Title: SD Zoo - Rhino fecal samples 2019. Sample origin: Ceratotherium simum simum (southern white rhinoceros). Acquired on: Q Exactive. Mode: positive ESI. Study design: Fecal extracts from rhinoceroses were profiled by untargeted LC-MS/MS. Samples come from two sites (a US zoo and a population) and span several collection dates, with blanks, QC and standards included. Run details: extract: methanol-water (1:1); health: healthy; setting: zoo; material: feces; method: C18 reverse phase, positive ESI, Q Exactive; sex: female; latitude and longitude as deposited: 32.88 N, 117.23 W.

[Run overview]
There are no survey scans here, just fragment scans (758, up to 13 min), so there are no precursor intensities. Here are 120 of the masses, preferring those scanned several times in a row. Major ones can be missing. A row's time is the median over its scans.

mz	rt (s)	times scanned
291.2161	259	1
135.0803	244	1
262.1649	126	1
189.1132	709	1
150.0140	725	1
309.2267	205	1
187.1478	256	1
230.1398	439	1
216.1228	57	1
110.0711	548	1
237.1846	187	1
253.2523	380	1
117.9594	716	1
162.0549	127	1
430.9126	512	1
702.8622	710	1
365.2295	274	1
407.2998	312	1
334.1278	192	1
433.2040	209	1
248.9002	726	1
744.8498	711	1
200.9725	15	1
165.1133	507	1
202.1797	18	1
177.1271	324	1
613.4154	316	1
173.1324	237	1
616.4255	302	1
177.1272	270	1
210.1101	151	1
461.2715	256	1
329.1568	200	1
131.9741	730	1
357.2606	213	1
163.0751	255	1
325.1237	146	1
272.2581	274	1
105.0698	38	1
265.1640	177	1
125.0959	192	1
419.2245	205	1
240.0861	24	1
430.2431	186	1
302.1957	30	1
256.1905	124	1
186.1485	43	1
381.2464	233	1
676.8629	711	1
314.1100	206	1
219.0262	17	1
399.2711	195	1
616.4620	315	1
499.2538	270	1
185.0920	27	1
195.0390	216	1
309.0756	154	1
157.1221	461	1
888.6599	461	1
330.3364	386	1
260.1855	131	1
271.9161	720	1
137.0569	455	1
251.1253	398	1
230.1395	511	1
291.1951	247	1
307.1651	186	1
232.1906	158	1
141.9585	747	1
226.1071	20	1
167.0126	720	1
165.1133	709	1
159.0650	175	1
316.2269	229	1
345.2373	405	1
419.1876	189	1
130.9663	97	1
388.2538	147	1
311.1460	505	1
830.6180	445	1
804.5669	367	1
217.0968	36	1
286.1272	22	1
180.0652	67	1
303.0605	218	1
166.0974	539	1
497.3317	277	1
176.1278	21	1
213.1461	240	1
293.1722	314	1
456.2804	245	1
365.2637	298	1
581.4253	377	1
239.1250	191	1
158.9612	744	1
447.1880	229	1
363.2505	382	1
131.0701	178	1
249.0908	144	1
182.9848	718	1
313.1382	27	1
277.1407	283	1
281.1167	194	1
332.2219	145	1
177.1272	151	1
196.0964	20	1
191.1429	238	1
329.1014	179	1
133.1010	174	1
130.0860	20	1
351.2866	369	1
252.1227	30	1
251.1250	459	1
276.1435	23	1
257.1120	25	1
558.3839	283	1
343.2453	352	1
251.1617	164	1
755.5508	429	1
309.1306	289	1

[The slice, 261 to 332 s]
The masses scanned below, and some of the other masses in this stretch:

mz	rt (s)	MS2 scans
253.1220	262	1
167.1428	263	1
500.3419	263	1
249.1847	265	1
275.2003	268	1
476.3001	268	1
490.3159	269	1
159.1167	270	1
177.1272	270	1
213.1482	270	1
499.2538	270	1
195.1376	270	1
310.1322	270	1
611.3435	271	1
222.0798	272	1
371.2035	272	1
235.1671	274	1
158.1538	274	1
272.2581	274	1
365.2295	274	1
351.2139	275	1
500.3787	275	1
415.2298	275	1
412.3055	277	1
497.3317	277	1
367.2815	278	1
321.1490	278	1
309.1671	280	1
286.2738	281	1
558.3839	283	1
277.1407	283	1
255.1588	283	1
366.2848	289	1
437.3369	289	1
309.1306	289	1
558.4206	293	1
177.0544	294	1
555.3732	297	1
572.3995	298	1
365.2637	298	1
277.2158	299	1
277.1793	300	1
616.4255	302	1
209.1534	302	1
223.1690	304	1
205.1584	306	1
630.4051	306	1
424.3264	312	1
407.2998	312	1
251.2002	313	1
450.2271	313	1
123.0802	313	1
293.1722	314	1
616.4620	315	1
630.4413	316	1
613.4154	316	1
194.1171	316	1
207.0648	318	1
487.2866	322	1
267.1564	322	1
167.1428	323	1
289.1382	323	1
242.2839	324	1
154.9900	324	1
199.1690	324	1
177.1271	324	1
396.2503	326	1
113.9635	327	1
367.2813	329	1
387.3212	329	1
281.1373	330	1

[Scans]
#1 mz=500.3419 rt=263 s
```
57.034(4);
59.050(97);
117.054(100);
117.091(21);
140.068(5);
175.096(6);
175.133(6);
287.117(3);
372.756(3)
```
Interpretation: Likely formula C23H46O10 ([M+NH4]+, ion C23H50NO10+). Confidence 0.84.
Possible structures for C23H46O10 [M+NH4]+ (probability): 0.14 CC(O)COC(C)COC(C)COC(C)COC(C)COC(C)COC(C)COCC(=O)O (in silico); 0.04 CC(CO)OCC(C)OCC(C)OCC(C)OCC(C)OCC(C)OCC(C)OCC(=O)O (in silico); 0.82 not listed
Annotated peaks: 175.133 C9H19O3+; 175.096 C8H15O4+; 117.091 C6H13O2+; 117.054 C5H9O3+; 59.050 C3H7O+; 57.034 C3H5O+

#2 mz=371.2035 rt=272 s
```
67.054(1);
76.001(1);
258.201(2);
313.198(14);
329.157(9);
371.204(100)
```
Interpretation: Best ion formula, uncertain: C17H32NaO7+. Confidence 0.50.
Annotated peaks: 371.204 C17H32NaO7+ precursor; 329.157 C14H26NaO7+ loss of C3H6; 313.198 C15H30NaO5+ loss of C2H2O2; 67.054 C5H7+

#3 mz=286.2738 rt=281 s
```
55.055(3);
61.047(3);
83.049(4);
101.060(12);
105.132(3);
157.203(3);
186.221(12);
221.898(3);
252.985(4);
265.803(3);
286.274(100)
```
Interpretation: Likely formula C17H35NO2 ([M+H]+, ion C17H36NO2+). A better scan would help confirm this. Confidence 0.71.
Annotated peaks: 286.274 C17H36NO2+ precursor; 186.221 C12H28N+; 101.060 C5H9O2+; 83.049 C5H7O+; 55.055 C4H7+

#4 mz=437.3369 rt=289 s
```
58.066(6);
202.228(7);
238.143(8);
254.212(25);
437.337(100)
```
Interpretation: Best ion formula, uncertain: C25H45N2O4+. Confidence 0.83.
Possible structures for C25H44N2O4 [M+H]+ (probability): 0.37 CC1(C)NCCC2(OC3(CCCCCCCCCCC3)N(CCC(=O)O)C2=O)C1(C)C; 0.11 CC1(C)CC2(CC(C)(C)N1)OC1(CCCCCCCCCCC1)N(CCC(=O)O)C2=O; 0.04 CC1(C)CC2(CC(C)(C)N1)OC1(CCCCCCCCCCC1O)N(CC1CO1)C2=O (in silico); 0.48 not listed
Annotated peaks: 437.337 C25H45N2O4+ precursor; 254.212 C15H28NO2+; 238.143 C13H20NO3+; 58.066 C3H8N+

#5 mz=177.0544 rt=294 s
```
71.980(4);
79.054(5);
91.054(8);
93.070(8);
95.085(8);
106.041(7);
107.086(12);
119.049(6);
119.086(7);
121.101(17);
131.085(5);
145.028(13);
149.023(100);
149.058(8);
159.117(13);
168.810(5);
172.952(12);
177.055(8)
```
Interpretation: Ion formula C10H9O3+; adduct and structure open. Confidence 0.96.
Possible structures for C10H10O4 [M+H-H2O]+ (probability): 0.19 Monoethyl phthalate, CCOC(=O)c1ccccc1C(=O)O; 0.81 not listed
Annotated peaks: 177.055 C10H9O3+ precursor; 149.023 C8H5O3+ loss of C2H4; 145.028 C9H5O2+ loss of CH4O; 119.049 C8H7O+ loss of C2H2O2; 93.070 C7H9+ loss of C3O3; 91.054 C7H7+ loss of C3H2O3; 79.054 C6H7+ loss of C4H2O3

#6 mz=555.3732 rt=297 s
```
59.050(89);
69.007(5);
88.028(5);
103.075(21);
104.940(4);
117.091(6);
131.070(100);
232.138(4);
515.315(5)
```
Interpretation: Likely formula C27H54O11 ([M+H]+, ion C27H55O11+). Confidence 0.88.
Possible structures for C27H54O11 [M+H]+ (probability): 0.15 CC(O)COC(C)COC(C)COC(C)COC(C)COC(C)COC(C)COC(C)COCCC(=O)O; 0.15 CC(O)COC(C)COC(C)COC(C)C(=O)OC(C)COC(C)COC(C)COC(C)COC(C)CO; 0.14 CC(O)COC(C)COC(C)COC(C)COC(C)COC(C)COC(C)COC(C)COC(C)C(=O)O (in silico); 0.56 not listed
Annotated peaks: 131.070 C6H11O3+; 117.091 C6H13O2+; 103.075 C5H11O2+; 59.050 C3H7O+

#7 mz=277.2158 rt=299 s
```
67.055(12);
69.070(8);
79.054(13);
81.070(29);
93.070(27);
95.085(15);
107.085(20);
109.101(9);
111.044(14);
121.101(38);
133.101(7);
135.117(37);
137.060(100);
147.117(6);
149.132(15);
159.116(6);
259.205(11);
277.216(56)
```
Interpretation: Ion formula C18H29O2+; adduct and structure open. Confidence 1.00. Class: Fatty Acyls.
Annotated peaks: 277.216 C18H29O2+ precursor; 259.205 C18H27O+ loss of H2O; 159.116 C12H15+; 149.132 C11H17+; 147.117 C11H15+; 137.060 C8H9O2+; 135.117 C10H15+; 133.101 C10H13+; 121.101 C9H13+; 111.044 C6H7O2+; 109.101 C8H13+; 107.085 C8H11+; 95.085 C7H11+; 93.070 C7H9+; 81.070 C6H9+; 79.054 C6H7+; 69.070 C5H9+; 67.055 C5H7+

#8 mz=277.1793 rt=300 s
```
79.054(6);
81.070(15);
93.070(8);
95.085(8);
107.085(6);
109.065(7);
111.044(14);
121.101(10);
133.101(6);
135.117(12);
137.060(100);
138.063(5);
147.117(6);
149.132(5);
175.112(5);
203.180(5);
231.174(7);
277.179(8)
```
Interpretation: Ion formula C17H25O3+; adduct and structure open. Confidence 1.00.
Annotated peaks: 277.179 C17H25O3+ precursor; 231.174 C16H23O+ loss of CH2O2; 203.180 C15H23+ loss of C2H2O3; 175.112 C12H15O+; 149.132 C11H17+; 147.117 C11H15+; 137.060 C8H9O2+; 135.117 C10H15+; 133.101 C10H13+; 121.101 C9H13+; 111.044 C6H7O2+; 109.065 C7H9O+; 107.085 C8H11+; 95.085 C7H11+; 93.070 C7H9+; 81.070 C6H9+; 79.054 C6H7+

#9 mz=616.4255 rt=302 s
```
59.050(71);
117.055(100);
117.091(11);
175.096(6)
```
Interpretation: Likely formula C29H58O12 ([M+NH4]+, ion C29H62NO12+). Confidence 0.81.
Possible structures for C29H58O12 [M+NH4]+ (probability): 0.14 CC(O)COC(C)COC(C)COC(C)COC(C)COC(C)COC(C)COC(C)COC(C)COCC(=O)O (in silico); 0.04 CC(CO)OCC(C)OCC(C)OCC(C)OCC(C)OCC(C)OCC(C)OCC(C)OCC(C)OCC(=O)O (in silico); 0.82 not listed
Annotated peaks: 175.096 C8H15O4+; 117.091 C6H13O2+; 117.055 C5H9O3+; 59.050 C3H7O+

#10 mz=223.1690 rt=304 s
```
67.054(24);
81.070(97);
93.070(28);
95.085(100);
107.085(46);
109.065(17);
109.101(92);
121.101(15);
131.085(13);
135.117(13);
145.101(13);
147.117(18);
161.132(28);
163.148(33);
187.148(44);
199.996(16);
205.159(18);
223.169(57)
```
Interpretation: Ion formula C14H23O2+; adduct and structure open. Confidence 1.00.
Annotated peaks: 223.169 C14H23O2+ precursor; 205.159 C14H21O+ loss of H2O; 187.148 C14H19+ loss of 2 H2O; 163.148 C12H19+ loss of C2H4O2; 161.132 C12H17+ loss of C2H6O2; 147.117 C11H15+ loss of C3H8O2; 145.101 C11H13+; 135.117 C10H15+ loss of C4H8O2; 121.101 C9H13+; 109.101 C8H13+; 109.065 C7H9O+; 107.085 C8H11+; 95.085 C7H11+; 93.070 C7H9+; 81.070 C6H9+; 67.054 C5H7+

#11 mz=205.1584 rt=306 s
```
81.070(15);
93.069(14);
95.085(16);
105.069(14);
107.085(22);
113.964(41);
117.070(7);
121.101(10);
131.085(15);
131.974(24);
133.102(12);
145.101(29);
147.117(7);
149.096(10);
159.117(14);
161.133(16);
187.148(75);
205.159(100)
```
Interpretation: Ion formula C14H21O+; adduct and structure open. Confidence 1.00.
Annotated peaks: 205.159 C14H21O+ precursor; 187.148 C14H19+ loss of H2O; 161.133 C12H17+ loss of C2H4O; 159.117 C12H15+ loss of C2H6O; 149.096 C10H13O+ loss of C4H8; 147.117 C11H15+ loss of C3H6O; 145.101 C11H13+ loss of C3H8O; 133.102 C10H13+ loss of C4H8O; 131.085 C10H11+ loss of C4H10O; 121.101 C9H13+ loss of C5H8O; 117.070 C9H9+ loss of C5H12O; 107.085 C8H11+ loss of C6H10O; 105.069 C8H9+; 95.085 C7H11+; 93.069 C7H9+; 81.070 C6H9+

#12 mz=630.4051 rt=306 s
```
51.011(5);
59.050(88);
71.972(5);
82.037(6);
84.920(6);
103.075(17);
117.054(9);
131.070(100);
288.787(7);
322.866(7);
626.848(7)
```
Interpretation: Likely formula C29H56O13 ([M+NH4]+, ion C29H60NO13+). Confidence 0.84.
Annotated peaks: 131.070 C6H11O3+; 117.054 C5H9O3+; 103.075 C5H11O2+; 59.050 C3H7O+

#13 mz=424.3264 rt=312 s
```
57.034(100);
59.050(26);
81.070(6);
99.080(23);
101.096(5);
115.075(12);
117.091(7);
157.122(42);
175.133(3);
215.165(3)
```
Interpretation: Tentatively C=CCOCC(C)OCC(C)OCC(C)OCC(C)OCC(C)OCC(C)O (C21H42O7, [M+NH4]+). Confidence 0.61.
Possible structures for C21H42O7 [M+NH4]+ (probability): 0.61 C=CCOCC(C)OCC(C)OCC(C)OCC(C)OCC(C)OCC(C)O; 0.03 C=CCOC(C)COC(C)COC(C)COC(C)COC(C)COC(C)CO (in silico); 0.36 not listed
Annotated peaks: 157.122 C9H17O2+; 117.091 C6H13O2+; 115.075 C6H11O2+; 101.096 C6H13O+; 99.080 C6H11O+; 81.070 C6H9+; 59.050 C3H7O+; 57.034 C3H5O+

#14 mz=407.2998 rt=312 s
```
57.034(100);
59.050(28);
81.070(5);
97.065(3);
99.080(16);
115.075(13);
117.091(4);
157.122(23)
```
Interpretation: Comes out with scan 13, and together they fit one molecule, C21H42O7, as [M+NH4]+ there and [M+H]+ here. Tentatively C=CCOCC(C)OCC(C)OCC(C)OCC(C)OCC(C)OCC(C)O (C21H42O7, [M+H]+). Confidence 0.55.
Possible structures for C21H42O7 [M+H]+ (probability): 0.55 C=CCOCC(C)OCC(C)OCC(C)OCC(C)OCC(C)OCC(C)O; 0.45 not listed
Annotated peaks: 157.122 C9H17O2+; 117.091 C6H13O2+; 115.075 C6H11O2+; 99.080 C6H11O+; 81.070 C6H9+; 59.050 C3H7O+; 57.034 C3H5O+

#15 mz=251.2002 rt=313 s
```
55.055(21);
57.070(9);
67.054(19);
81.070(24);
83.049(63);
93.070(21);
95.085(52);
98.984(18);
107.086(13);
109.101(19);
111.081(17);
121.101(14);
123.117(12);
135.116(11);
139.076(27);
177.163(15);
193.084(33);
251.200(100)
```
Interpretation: Ion formula C16H27O2+; adduct and structure open. Confidence 1.00.
Annotated peaks: 251.200 C16H27O2+ precursor; 177.163 C13H21+ loss of C3H6O2; 139.076 C8H11O2+; 135.116 C10H15+; 123.117 C9H15+; 121.101 C9H13+; 111.081 C7H11O+; 109.101 C8H13+; 107.086 C8H11+; 95.085 C7H11+; 93.070 C7H9+; 83.049 C5H7O+; 81.070 C6H9+; 67.054 C5H7+; 57.070 C4H9+; 55.055 C4H7+

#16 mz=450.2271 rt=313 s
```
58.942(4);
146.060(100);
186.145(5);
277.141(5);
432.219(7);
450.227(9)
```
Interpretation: Best ion formula, uncertain: C27H32NO5+. Confidence 0.89.
Possible structures for C27H31NO5 [M+H]+ (probability): 0.14 COc1ccc(C(=O)Nc2ccc(C(=O)O)c(CCO)c2)cc1C12CC3CC(CC(C3)C1)C2; 0.86 not listed
Annotated peaks: 450.227 C27H32NO5+ precursor; 146.060 C9H8NO+

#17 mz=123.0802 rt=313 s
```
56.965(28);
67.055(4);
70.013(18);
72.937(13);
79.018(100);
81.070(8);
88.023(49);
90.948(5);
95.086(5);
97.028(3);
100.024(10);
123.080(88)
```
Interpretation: Likely formula C8H10O ([M+H]+, ion C8H11O+).

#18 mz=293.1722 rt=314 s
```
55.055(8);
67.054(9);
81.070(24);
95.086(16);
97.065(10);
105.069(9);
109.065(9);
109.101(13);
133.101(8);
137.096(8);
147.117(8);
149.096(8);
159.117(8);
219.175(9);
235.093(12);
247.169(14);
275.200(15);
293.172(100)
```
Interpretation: Likely formula C15H26O4 ([M+Na]+, ion C15H26NaO4+). A better scan would help confirm this. Confidence 0.70.
Annotated peaks: 293.172 C15H26NaO4+ precursor; 235.093 C11H16NaO4+ loss of C4H10; 219.175 C15H23O+; 159.117 C12H15+; 149.096 C10H13O+; 147.117 C11H15+; 137.096 C9H13O+; 133.101 C10H13+; 109.101 C8H13+; 109.065 C7H9O+; 105.069 C8H9+; 97.065 C6H9O+; 95.086 C7H11+; 81.070 C6H9+; 67.054 C5H7+; 55.055 C4H7+

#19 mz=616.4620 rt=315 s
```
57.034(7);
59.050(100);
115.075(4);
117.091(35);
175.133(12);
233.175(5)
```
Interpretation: Likely PPG (10), CC(O)COC(C)COC(C)COC(C)COC(C)COC(C)COC(C)COC(C)COC(C)COC(C)CO (C30H62O11, [M+NH4]+). Confidence 0.81. Class: Organooxygen compounds.
Possible structures for C30H62O11 [M+NH4]+ (probability): 0.81 PPG (10), CC(O)COC(C)COC(C)COC(C)COC(C)COC(C)COC(C)COC(C)COC(C)COC(C)CO; 0.06 CC(O)COC(C)COC(C)COC(C)COC(C)COCC(C)OCC(C)OCC(C)OCC(C)OCC(C)O; 0.13 not listed
Annotated peaks: 233.175 C12H25O4+; 175.133 C9H19O3+; 117.091 C6H13O2+; 115.075 C6H11O2+; 59.050 C3H7O+; 57.034 C3H5O+

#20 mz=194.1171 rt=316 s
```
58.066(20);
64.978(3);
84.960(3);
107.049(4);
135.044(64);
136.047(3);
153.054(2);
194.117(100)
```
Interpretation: Tentatively (4-carboxyphenyl)methyl-trimethylazanium, C[N+](C)(C)Cc1ccc(C(=O)O)cc1 (C11H16NO2, [M]+). Confidence 0.56.
Possible structures for C11H16NO2 [M]+ (probability): 0.56 (4-carboxyphenyl)methyl-trimethylazanium, C[N+](C)(C)Cc1ccc(C(=O)O)cc1; 0.06 (3-carboxyphenyl)methyl-trimethylazanium, C[N+](C)(C)Cc1cccc(C(=O)O)c1; 0.38 not listed
Annotated peaks: 194.117 C11H16NO2+ precursor; 135.044 C8H7O2+ loss of C3H9N; 107.049 C7H7O+ loss of C4H9NO; 58.066 C3H8N+

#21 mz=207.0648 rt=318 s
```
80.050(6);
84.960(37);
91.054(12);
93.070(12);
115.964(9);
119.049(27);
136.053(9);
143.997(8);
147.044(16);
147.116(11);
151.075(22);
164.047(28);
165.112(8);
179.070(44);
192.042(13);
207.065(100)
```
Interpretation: Likely formula C11H10O4 ([M+H]+, ion C11H11O4+). Confidence 0.94.
Annotated peaks: 207.065 C11H11O4+ precursor; 192.042 C10H8O4+•; 179.070 C10H11O3+ loss of CO; 164.047 C9H8O3+•; 151.075 C9H11O2+ loss of C2O2; 147.044 C9H7O2+ loss of C2H4O2; 136.053 C8H8O2+•; 119.049 C8H7O+ loss of C3H4O3; 93.070 C7H9+; 91.054 C7H7+

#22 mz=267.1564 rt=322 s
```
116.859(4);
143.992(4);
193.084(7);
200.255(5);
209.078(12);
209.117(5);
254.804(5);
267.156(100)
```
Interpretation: Best ion formula, uncertain: C13H24NaO4+.

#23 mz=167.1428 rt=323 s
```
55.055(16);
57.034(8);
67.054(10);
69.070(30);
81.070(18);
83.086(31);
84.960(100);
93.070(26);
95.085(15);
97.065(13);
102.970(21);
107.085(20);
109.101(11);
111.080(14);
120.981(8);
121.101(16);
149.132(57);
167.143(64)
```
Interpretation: Ion formula C11H19O+; adduct and structure open. Confidence 1.00.
Annotated peaks: 167.143 C11H19O+ precursor; 149.132 C11H17+ loss of H2O; 121.101 C9H13+ loss of C2H6O; 111.080 C7H11O+ loss of C4H8; 109.101 C8H13+ loss of C3H6O; 107.085 C8H11+ loss of C3H8O; 97.065 C6H9O+ loss of C5H10; 95.085 C7H11+ loss of C4H8O; 93.070 C7H9+ loss of C4H10O; 83.086 C6H11+ loss of C5H8O; 81.070 C6H9+ loss of C5H10O; 69.070 C5H9+ loss of C6H10O; 67.054 C5H7+; 57.034 C3H5O+; 55.055 C4H7+

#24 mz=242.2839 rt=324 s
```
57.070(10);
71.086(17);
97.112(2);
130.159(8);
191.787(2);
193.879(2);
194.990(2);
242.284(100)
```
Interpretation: Ion formula C16H36N+; adduct and structure open. Confidence 1.00. Class: Organonitrogen compounds.
Annotated peaks: 242.284 C16H36N+ precursor; 130.159 C8H20N+; 71.086 C5H11+; 57.070 C4H9+

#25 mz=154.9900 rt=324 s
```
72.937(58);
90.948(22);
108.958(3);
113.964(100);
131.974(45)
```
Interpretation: Likely inorganic or metal-containing ion. Confidence 0.80.

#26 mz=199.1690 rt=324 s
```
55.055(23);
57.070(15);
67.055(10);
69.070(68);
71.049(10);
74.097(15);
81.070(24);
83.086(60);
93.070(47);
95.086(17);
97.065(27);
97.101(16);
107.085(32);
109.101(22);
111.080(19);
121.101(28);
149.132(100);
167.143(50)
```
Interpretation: Ion formula C12H23O2+; adduct and structure open. Confidence 1.00.
Annotated peaks: 167.143 C11H19O+ loss of CH4O; 149.132 C11H17+; 121.101 C9H13+; 111.080 C7H11O+ loss of C5H12O; 109.101 C8H13+ loss of C4H10O2; 107.085 C8H11+; 97.101 C7H13+; 97.065 C6H9O+; 95.086 C7H11+; 93.070 C7H9+; 83.086 C6H11+; 81.070 C6H9+; 71.049 C4H7O+; 69.070 C5H9+; 67.055 C5H7+; 57.070 C4H9+; 55.055 C4H7+

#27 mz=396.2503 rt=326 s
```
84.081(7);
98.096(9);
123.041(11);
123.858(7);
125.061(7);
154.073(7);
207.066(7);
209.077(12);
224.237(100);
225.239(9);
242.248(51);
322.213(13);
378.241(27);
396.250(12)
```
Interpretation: Likely formula C18H38NO6P ([M+H]+, ion C18H39NO6P+). Confidence 0.79.
Annotated peaks: 396.250 C18H39NO6P+ precursor; 378.241 C18H37NO5P+ loss of H2O; 322.213 C15H33NO4P+ loss of C3H6O2; 242.248 C15H32NO+; 224.237 C15H30N+; 98.096 C6H12N+; 84.081 C5H10N+

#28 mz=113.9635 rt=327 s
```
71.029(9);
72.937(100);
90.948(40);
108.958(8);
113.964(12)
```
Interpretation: Probably not a sample metabolite as such: iron adduct ion, FeC2H4NO+. Confidence 0.97.

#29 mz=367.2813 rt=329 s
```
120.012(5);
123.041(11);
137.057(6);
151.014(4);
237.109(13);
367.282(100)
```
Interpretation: Best ion formula, uncertain: C20H40NaO4+.

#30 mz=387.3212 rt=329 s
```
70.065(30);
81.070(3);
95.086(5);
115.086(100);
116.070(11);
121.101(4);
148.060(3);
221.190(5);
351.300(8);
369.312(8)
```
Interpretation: Tentatively 3-hydroxyhexadecanoyl ornithine, CCCCCCCCCCCCCC(O)CC(=O)NC(CCCN)C(=O)O or a related isomer (C21H42N2O4, [M+H]+). Confidence 0.56.
Annotated peaks: 369.312 C21H41N2O3+ loss of H2O; 351.300 C21H39N2O2+ loss of 2 H2O; 116.070 C5H10NO2+; 115.086 C5H11N2O+; 95.086 C7H11+; 70.065 C4H8N+

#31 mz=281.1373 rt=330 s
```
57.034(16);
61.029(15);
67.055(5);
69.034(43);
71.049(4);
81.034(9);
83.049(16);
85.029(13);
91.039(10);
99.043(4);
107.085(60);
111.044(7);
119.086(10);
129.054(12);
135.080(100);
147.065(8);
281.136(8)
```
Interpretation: Ion formula C15H21O5+; adduct and structure open. Confidence 1.00.
Possible structures for C15H22O6 [M+H-H2O]+ (probability): 0.27 Cc1ccc(C2OC(CO)C(O)C(C(O)CO)O2)cc1C; 0.09 Cc1ccc(C2OCC(O)C(C(O)C(O)CO)O2)cc1C; 0.07 Cc1ccc(C2OCC(O)C(C(O)C(O)CO)O2)c(C)c1; 0.57 not listed
Annotated peaks: 281.136 C15H21O5+ precursor; 147.065 C6H11O4+; 135.080 C9H11O+; 129.054 C6H9O3+; 119.086 C9H11+; 111.044 C6H7O2+; 107.085 C8H11+; 99.043 C5H7O2+; 91.039 C3H7O3+; 85.029 C4H5O2+; 83.049 C5H7O+; 81.034 C5H5O+; 71.049 C4H7O+; 69.034 C4H5O+; 67.055 C5H7+; 61.029 C2H5O2+; 57.034 C3H5O+

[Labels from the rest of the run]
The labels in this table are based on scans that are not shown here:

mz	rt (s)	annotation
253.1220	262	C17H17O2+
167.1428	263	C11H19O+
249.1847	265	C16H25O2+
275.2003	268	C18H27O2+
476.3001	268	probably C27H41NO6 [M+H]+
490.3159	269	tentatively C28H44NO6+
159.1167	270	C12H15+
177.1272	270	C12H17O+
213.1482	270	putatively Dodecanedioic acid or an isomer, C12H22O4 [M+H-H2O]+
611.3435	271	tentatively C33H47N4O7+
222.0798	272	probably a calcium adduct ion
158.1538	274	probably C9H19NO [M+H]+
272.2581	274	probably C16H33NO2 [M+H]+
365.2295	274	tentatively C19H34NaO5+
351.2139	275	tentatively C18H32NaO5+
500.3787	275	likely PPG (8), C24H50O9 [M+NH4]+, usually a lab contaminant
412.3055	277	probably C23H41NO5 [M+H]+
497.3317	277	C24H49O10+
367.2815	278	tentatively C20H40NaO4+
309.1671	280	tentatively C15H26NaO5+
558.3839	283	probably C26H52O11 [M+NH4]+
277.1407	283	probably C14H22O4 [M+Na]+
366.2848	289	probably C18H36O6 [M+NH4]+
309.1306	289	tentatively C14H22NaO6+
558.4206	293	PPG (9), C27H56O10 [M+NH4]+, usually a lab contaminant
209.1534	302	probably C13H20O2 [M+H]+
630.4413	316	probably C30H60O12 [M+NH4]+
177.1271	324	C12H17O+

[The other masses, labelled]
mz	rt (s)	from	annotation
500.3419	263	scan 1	probably C23H46O10 [M+NH4]+
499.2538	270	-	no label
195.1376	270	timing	probably [M+H-2H2O]+ of the molecule that gives 213.1482 (putatively Dodecanedioic acid or an isomer)
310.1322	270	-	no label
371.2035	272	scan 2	tentatively C17H32NaO7+
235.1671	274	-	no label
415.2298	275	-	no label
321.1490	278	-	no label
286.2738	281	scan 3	probably C17H35NO2 [M+H]+
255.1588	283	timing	probably [M+H]+ of the molecule that gives 277.1407 (C14H22O4)
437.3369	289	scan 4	tentatively C25H45N2O4+
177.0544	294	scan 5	C10H9O3+
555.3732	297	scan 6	probably C27H54O11 [M+H]+
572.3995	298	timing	probably [M+NH4]+ of the molecule that gives 555.3732 (C27H54O11)
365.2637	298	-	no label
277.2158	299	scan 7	C18H29O2+
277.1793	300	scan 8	C17H25O3+
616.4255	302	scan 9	probably C29H58O12 [M+NH4]+
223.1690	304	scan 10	C14H23O2+
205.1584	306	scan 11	C14H21O+
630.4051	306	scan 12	probably C29H56O13 [M+NH4]+
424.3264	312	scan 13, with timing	probably [M+NH4]+ of the molecule that gives 407.2998 (tentatively C=CCOCC(C)OCC(C)OCC(C)OCC(C)OCC(C)OCC(C)O), usually a lab contaminant
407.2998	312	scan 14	tentatively C=CCOCC(C)OCC(C)OCC(C)OCC(C)OCC(C)OCC(C)O, C21H42O7 [M+H]+, usually a lab contaminant
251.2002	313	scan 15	C16H27O2+
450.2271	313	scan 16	tentatively C27H32NO5+
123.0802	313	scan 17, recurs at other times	probably C8H10O [M+H]+ (perhaps background, or a peak's tail)
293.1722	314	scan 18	probably C15H26O4 [M+Na]+
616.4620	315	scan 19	likely PPG (10), C30H62O11 [M+NH4]+, usually a lab contaminant
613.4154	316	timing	probably [M+H]+ of the molecule that gives 630.4413 (C30H60O12)
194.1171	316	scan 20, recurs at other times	tentatively (4-carboxyphenyl)methyl-trimethylazanium, C11H16NO2 [M]+, usually a lab contaminant (perhaps background, or a peak's tail)
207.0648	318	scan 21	probably C11H10O4 [M+H]+
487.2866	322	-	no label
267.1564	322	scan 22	tentatively C13H24NaO4+
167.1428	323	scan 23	C11H19O+
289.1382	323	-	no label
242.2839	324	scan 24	C16H36N+
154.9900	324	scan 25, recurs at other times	probably an inorganic or metal-containing ion (perhaps background, or a peak's tail)
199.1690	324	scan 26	C12H23O2+
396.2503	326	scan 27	probably C18H38NO6P [M+H]+
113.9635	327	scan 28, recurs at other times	probably an iron adduct ion (perhaps background, or a peak's tail)
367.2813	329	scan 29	tentatively C20H40NaO4+
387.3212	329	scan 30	tentatively 3-hydroxyhexadecanoyl ornithine or an isomer, C21H42N2O4 [M+H]+
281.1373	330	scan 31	C15H21O5+

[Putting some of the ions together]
- At 270 s, 2 masses probably come from one molecule, putatively Dodecanedioic acid or an isomer (C12H22O4): 213.1482 [M+H-H2O]+ and 195.1376 [M+H-2H2O]+.
- At 283 s, 2 masses probably come from one molecule, C14H22O4: 277.1407 [M+Na]+ and 255.1588 [M+H]+.
- At 297 s, 2 masses probably come from one molecule, C27H54O11: 555.3732 [M+H]+ and 572.3995 [M+NH4]+.
- At 312 s, 2 masses probably come from one molecule, tentatively C=CCOCC(C)OCC(C)OCC(C)OCC(C)OCC(C)OCC(C)O (C21H42O7), usually a lab contaminant: 407.2998 [M+H]+ and 424.3264 [M+NH4]+.
- At 316 s, 2 masses probably come from one molecule, C30H60O12: 630.4413 [M+NH4]+ and 613.4154 [M+H]+.